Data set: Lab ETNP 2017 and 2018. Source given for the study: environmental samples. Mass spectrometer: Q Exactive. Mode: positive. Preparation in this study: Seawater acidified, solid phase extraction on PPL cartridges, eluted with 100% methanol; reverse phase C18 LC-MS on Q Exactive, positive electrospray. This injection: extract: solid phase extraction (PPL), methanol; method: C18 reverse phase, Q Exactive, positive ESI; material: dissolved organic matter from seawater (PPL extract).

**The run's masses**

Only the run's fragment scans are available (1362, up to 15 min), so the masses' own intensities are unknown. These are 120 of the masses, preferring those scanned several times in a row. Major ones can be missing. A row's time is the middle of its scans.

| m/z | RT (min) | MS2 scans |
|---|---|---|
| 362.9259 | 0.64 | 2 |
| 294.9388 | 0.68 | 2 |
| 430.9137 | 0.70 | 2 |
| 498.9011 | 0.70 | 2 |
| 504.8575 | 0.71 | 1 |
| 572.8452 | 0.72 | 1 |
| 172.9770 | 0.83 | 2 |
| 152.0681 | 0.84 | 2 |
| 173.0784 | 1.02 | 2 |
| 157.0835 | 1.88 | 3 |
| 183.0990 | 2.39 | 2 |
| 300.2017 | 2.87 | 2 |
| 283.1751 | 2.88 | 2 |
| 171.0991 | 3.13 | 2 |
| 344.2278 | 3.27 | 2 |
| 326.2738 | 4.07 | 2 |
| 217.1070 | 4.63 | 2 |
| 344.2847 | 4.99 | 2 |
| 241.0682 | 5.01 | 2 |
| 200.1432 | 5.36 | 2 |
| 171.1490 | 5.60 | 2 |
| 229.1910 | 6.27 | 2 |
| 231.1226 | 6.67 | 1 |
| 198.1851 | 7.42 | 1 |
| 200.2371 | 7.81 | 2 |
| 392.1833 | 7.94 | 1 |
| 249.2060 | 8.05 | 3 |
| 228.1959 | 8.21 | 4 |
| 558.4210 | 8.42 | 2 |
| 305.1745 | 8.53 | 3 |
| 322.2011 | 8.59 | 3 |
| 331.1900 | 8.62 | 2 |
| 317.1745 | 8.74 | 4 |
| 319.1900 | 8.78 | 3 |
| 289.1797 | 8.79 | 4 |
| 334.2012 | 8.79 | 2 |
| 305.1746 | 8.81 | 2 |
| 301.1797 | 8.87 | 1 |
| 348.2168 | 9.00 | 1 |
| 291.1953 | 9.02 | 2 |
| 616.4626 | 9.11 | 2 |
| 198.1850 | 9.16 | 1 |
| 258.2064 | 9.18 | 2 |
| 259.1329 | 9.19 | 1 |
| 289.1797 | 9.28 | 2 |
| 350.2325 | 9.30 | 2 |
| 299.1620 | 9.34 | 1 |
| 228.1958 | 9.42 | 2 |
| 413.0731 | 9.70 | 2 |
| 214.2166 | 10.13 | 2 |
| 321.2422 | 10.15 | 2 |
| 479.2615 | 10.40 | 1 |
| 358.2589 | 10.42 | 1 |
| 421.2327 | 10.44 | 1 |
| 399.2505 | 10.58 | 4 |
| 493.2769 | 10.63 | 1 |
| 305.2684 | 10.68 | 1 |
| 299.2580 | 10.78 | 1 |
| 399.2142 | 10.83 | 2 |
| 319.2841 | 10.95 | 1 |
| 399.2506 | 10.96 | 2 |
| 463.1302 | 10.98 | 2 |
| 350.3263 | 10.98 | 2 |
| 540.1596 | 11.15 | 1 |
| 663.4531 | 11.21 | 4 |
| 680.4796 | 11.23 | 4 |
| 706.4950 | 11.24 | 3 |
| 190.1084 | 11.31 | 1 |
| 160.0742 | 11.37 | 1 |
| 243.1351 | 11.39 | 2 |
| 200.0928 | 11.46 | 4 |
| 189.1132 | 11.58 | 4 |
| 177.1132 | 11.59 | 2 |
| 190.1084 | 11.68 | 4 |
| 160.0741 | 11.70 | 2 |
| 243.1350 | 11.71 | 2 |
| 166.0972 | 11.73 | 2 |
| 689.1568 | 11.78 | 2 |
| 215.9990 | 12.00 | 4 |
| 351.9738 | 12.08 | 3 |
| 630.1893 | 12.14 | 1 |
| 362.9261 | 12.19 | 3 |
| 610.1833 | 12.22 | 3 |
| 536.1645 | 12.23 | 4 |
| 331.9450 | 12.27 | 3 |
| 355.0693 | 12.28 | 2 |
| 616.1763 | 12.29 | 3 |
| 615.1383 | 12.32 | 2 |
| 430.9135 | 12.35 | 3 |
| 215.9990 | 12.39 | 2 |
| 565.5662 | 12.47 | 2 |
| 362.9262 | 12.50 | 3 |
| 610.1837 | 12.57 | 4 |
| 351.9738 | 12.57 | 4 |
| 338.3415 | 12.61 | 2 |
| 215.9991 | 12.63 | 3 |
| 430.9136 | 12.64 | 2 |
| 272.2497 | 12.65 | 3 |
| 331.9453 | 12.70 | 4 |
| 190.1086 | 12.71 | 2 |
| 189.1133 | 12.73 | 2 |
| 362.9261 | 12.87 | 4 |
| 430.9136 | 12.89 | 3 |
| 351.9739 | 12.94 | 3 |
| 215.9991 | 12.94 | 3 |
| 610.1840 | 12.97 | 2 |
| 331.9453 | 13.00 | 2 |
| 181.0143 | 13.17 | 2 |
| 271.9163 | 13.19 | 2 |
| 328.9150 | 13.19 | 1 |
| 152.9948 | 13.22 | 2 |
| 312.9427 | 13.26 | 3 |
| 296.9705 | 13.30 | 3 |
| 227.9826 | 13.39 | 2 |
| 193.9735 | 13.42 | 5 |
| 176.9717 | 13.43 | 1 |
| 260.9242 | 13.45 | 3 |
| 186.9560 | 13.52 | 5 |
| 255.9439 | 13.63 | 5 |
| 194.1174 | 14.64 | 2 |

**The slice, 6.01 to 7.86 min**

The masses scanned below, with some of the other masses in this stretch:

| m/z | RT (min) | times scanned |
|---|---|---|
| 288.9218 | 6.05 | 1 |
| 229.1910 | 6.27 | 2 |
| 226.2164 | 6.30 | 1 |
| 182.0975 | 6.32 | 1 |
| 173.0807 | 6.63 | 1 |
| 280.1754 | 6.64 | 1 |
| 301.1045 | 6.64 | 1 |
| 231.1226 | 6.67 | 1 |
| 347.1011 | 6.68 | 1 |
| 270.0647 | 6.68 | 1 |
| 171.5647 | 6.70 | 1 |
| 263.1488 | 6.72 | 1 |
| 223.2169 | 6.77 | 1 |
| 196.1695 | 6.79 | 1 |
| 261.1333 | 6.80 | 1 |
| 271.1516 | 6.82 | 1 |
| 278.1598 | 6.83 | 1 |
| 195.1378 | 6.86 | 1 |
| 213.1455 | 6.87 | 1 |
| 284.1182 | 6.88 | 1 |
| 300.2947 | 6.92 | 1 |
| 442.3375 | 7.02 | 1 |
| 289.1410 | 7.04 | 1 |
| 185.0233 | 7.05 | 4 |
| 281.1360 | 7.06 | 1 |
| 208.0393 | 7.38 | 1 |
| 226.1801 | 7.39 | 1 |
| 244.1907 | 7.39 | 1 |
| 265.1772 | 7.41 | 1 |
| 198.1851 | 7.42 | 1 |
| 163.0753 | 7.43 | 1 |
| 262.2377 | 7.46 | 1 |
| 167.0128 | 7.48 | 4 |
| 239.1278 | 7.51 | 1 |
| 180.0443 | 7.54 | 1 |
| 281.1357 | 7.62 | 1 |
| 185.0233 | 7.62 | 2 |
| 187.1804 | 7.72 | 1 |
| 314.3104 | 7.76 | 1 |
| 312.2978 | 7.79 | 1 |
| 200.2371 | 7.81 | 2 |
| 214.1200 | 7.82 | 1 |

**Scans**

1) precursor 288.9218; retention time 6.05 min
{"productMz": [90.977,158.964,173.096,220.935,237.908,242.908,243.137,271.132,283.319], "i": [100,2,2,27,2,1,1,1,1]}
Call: Likely inorganic or metal-containing ion. A better scan would help confirm this.

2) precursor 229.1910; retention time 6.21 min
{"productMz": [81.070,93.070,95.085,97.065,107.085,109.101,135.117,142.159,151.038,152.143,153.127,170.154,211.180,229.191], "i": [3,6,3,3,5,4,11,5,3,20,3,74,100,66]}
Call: C12H25N2O2+; most likely C12H24N2O2 as [M+H]+. No structure assigned.
Fragment ions:
- 93.070 C7H9+
- 107.085 C8H11+
- 135.117 C10H15+
- 142.159 C9H20N+
- 152.143 C10H18N+
- 170.154 C10H20NO+
- 211.180 C12H23N2O+
- 229.191 precursor

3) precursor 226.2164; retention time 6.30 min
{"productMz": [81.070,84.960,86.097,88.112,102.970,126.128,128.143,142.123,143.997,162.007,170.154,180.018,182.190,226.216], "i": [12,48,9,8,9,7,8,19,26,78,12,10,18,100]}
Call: Best ion formula, uncertain: C14H28NO+. This spectrum alone may not be enough to confirm it.

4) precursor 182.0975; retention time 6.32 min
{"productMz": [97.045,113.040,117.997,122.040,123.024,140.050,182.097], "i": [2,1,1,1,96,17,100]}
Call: C10H13FNO+; most likely C10H12FNO as [M+H]+. No structure assigned. Class: Benzene and substituted derivatives.
Fragment ions:
- 123.024 C7H4FO+
- 140.050 C7H7FNO+
- 182.097 precursor

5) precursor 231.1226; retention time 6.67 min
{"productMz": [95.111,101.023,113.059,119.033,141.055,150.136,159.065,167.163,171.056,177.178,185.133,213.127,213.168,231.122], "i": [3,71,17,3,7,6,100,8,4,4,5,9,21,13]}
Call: Best ion formula, uncertain: C11H19O5+.
Fragment ions:
- 101.023 C4H5O3+
- 113.059 C6H9O2+
- 141.055 C7H9O3+
- 159.065 C7H11O4+
- 231.122 precursor

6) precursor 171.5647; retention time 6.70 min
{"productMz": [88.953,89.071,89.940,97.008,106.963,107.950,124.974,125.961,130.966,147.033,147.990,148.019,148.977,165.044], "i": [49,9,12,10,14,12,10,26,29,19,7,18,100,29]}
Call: Not annotated.

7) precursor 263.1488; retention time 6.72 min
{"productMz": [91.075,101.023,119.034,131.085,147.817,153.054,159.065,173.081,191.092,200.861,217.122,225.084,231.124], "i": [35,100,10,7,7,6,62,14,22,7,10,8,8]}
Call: C12H23O6+; most likely C12H22O6 as [M+H]+. No structure assigned.
Fragment ions:
- 91.075 C4H11O2+
- 101.023 C4H5O3+
- 119.034 C4H7O4+
- 131.085 C10H11+
- 159.065 C7H11O4+
- 173.081 C8H13O4+
- 191.092 C8H15O5+
Structure candidates for C12H22O6 [M+H]+, most likely first:
- bis(2-methoxypropyl) butanedioate, COC(C)COC(=O)CCC(=O)OCC(C)OC: 0.09
- bis(3-methoxypropyl) butanedioate, COCCCOC(=O)CCC(=O)OCCCOC (in silico): 0.06
- bis(1-methoxypropan-2-yl) butanedioate, COCC(C)OC(=O)CCC(=O)OC(C)COC (in silico): 0.03
- not listed: 0.82

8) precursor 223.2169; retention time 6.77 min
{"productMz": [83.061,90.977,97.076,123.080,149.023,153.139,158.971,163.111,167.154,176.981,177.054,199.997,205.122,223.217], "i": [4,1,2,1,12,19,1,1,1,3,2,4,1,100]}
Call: C14H27N2+; most likely C14H26N2 as [M+H]+. No structure assigned. Class: Azoles.
Fragment ions:
- 83.061 C4H7N2+
- 97.076 C5H9N2+
- 153.139 C9H17N2+
- 167.154 C10H19N2+
- 223.217 precursor

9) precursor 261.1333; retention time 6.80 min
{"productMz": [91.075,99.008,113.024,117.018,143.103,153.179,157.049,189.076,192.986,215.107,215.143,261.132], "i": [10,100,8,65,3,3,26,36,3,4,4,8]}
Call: C12H21O6+; most likely C12H20O6 as [M+H]+. No structure assigned.
Fragment ions:
- 91.075 C4H11O2+
- 99.008 C4H3O3+
- 113.024 C5H5O3+
- 117.018 C4H5O4+
- 157.049 C7H9O4+
- 189.076 C8H13O5+
- 261.132 precursor

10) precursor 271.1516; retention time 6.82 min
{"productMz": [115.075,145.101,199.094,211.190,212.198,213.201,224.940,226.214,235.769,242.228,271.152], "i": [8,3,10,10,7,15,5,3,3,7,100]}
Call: Best ion formula, uncertain: C12H24NaO5+. A better scan would help confirm this.

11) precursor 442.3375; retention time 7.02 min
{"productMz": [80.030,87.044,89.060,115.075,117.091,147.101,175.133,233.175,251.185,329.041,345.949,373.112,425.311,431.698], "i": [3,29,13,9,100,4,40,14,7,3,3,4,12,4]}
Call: Likely PPG (7), CC(O)COC(C)COC(C)COC(C)COC(C)COC(C)COC(C)CO (C21H44O8, [M+NH4]+). Class: Organooxygen compounds.
Fragment ions:
- 87.044 C4H7O2+
- 89.060 C4H9O2+ (*COC(C)CO)
- 115.075 C6H11O2+
- 117.091 C6H13O2+
- 147.101 C7H15O3+ (*COC(C)COC(C)CO)
- 175.133 C9H19O3+
- 233.175 C12H25O4+
- 251.185 C12H27O5+
- 425.311 C21H45O8+
Structure candidates for C21H44O8 [M+NH4]+, most likely first:
- PPG (7), CC(O)COC(C)COC(C)COC(C)COC(C)COC(C)COC(C)CO: 0.73
- CC(O)COCC(C)OCC(C)OCC(C)OCC(C)OCC(C)OCC(C)O: 0.04
- not listed: 0.23

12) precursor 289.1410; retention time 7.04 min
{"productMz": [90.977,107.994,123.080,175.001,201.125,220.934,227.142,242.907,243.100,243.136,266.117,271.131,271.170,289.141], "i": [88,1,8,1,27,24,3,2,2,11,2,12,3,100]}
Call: Ion formula C15H22NaO4+; adduct and structure open. A better scan would help confirm this.

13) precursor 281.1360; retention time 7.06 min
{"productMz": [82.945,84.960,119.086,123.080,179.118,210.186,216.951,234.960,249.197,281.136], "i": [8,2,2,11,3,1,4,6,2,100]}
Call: Fragments with one fitting formula: 123.080 C8H11O+, 119.086 C9H11+.

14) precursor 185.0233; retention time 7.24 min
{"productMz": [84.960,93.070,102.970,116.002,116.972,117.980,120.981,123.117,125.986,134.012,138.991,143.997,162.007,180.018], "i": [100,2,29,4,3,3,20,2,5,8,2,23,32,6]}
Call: Reads as calcium adduct ion (CaC5H9N2O3+).

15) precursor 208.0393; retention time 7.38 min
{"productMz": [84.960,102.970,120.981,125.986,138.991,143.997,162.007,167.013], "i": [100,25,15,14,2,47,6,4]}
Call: Reads as calcium adduct ion (CaC7H10N3O2+).

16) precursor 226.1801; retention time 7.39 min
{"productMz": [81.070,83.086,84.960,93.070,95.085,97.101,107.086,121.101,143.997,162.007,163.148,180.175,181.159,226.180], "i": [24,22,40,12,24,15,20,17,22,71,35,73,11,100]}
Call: Best ion formula, uncertain: C13H24NO2+.
Fragment ions:
- 81.070 C6H9+
- 83.086 C6H11+
- 93.070 C7H9+
- 95.085 C7H11+
- 97.101 C7H13+
- 107.086 C8H11+
- 121.101 C9H13+
- 163.148 C12H19+
- 180.175 C12H22N+
- 181.159 C12H21O+
- 226.180 precursor

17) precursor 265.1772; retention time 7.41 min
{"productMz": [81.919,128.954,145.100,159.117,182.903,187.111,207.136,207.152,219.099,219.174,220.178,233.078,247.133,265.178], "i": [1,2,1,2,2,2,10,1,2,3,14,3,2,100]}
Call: Best ion formula, uncertain: C14H26NaO3+. A better scan would help confirm this.

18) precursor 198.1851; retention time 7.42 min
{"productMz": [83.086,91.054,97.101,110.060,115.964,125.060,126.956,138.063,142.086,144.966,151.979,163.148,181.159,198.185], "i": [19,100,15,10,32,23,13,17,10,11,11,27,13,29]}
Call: Ion formula C12H24NO+; adduct and structure open. A better scan would help confirm this.
Fragment ions:
- 83.086 C6H11+
- 91.054 C7H7+
- 97.101 C7H13+
- 163.148 C12H19+
- 181.159 C12H21O+
- 198.185 precursor

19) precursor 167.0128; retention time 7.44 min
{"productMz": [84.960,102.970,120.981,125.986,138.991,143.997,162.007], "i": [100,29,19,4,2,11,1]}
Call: Likely inorganic or metal-containing ion.

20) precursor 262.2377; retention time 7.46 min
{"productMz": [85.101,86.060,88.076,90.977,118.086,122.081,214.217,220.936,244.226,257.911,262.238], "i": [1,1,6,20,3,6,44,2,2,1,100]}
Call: Ion formula C14H32NO3+; adduct and structure open. Class: Organonitrogen compounds.
Fragment ions:
- 88.076 C4H10NO+
- 118.086 C5H12NO2+
- 122.081 C4H12NO3+
- 214.217 C13H28NO+
- 244.226 C14H30NO2+
- 262.238 precursor
Structure candidates for C14H32NO3 [M]+, most likely first:
- CCCCCCCCCC[N+](O)(CCO)CCO (in silico): 0.15
- not listed: 0.85

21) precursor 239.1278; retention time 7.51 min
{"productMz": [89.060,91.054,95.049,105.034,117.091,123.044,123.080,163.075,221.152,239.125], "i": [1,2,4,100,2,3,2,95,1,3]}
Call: C13H19O4+; most likely C13H18O4 as [M+H]+. No structure assigned. Class: Benzene and substituted derivatives.
Fragment ions:
- 105.034 C7H5O+
- 163.075 C10H11O2+
- 239.125 precursor

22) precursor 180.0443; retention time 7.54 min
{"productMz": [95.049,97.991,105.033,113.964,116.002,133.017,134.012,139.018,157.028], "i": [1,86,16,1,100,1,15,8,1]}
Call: Reads as calcium adduct ion (CaC6H10N3O+).

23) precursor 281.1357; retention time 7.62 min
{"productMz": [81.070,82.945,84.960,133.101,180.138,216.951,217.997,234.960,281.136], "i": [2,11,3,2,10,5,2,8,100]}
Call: Ion formula C13H22NaO5+; adduct and structure open. Another ion of the same compound would help confirm this.

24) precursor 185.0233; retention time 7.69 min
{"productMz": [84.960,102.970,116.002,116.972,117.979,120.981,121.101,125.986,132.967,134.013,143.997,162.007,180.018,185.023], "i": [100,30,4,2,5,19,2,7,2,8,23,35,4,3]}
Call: Reads as calcium adduct ion (CaC5H9N2O3+).

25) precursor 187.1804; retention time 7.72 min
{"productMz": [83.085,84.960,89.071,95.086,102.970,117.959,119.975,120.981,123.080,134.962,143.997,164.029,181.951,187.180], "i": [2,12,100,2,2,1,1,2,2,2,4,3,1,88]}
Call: C10H23N2O+; most likely C10H22N2O as [M+H]+. No structure assigned.
Fragment ions:
- 89.071 C3H9N2O+
- 187.180 precursor

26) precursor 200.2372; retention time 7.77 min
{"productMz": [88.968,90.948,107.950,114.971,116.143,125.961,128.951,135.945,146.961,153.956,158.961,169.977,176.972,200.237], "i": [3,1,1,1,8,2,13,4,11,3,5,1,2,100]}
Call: Best ion formula, uncertain: C13H30N+. This spectrum alone may not be enough to confirm it.

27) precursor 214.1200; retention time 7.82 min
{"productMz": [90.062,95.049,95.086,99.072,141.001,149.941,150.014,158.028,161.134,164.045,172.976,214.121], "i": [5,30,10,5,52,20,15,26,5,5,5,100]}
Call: Ion formula C12H17NNaO+; adduct and structure open. Another ion of the same compound would help confirm this.

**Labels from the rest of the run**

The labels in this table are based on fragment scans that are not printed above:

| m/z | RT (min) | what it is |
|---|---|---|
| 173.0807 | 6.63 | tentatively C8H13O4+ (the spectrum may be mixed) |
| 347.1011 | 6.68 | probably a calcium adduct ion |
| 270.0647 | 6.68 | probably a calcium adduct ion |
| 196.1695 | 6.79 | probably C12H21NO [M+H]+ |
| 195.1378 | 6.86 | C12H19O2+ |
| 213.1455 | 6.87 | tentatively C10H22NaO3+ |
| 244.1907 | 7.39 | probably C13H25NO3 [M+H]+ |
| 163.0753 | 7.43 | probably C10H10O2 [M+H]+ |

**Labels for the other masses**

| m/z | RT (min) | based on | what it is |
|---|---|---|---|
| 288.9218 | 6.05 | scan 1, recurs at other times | probably an inorganic or metal-containing ion (perhaps background, or a peak's tail) |
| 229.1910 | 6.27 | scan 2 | probably C12H24N2O2 [M+H]+ |
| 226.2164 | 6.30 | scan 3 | tentatively C14H28NO+ |
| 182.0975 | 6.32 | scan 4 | probably C10H12FNO [M+H]+ |
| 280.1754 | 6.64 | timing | probably [M+NH4]+ of the molecule that gives 263.1488 (C12H22O6) |
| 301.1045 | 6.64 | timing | probably [M+K]+ of the molecule that gives 263.1488 (C12H22O6) |
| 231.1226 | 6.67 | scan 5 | tentatively C11H19O5+ |
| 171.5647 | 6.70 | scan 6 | unknown |
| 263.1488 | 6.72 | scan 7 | probably C12H22O6 [M+H]+ |
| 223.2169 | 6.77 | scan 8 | probably C14H26N2 [M+H]+ |
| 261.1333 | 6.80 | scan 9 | probably C12H20O6 [M+H]+ |
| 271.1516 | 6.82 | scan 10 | tentatively C12H24NaO5+ |
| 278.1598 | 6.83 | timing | probably [M+NH4]+ of the molecule that gives 261.1333 (C12H20O6) |
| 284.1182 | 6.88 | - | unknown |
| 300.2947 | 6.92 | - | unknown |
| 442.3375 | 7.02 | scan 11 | likely PPG (7), C21H44O8 [M+NH4]+, usually a lab contaminant |
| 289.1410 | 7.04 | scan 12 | probably C15H22NaO4+ |
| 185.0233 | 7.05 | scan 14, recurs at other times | probably a calcium adduct ion (perhaps background, or a peak's tail) |
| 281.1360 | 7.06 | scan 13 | unknown |
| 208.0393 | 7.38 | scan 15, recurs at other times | probably a calcium adduct ion (perhaps background, or a peak's tail) |
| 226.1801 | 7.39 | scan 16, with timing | probably [M+H-H2O]+ of the molecule that gives 244.1907 (C13H25NO3) |
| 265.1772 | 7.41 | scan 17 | tentatively C14H26NaO3+ |
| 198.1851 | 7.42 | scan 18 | probably C12H24NO+ |
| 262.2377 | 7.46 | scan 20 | C14H32NO3+ |
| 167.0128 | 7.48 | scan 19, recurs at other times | probably an inorganic or metal-containing ion (perhaps background, or a peak's tail) |
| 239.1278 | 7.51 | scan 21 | probably C13H18O4 [M+H]+ |
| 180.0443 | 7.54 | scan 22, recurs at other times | probably a calcium adduct ion (perhaps background, or a peak's tail) |
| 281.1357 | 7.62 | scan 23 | probably C13H22NaO5+ |
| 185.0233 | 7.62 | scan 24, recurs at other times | probably a calcium adduct ion (perhaps background, or a peak's tail) |
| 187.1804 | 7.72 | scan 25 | probably C10H22N2O [M+H]+ |
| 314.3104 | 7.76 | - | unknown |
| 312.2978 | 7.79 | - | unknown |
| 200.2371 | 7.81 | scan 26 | tentatively C13H30N+ |
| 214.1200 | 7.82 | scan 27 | probably C12H17NNaO+ |

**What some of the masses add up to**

- At 6.72 min, 3 masses probably come from one molecule, C12H22O6: 263.1488 [M+H]+, 280.1754 [M+NH4]+ and 301.1045 [M+K]+.
- At 6.80 min, 2 masses probably come from one molecule, C12H20O6: 261.1333 [M+H]+ and 278.1598 [M+NH4]+.
- At 7.39 min, 2 masses probably come from one molecule, C13H25NO3: 244.1907 [M+H]+ and 226.1801 [M+H-H2O]+.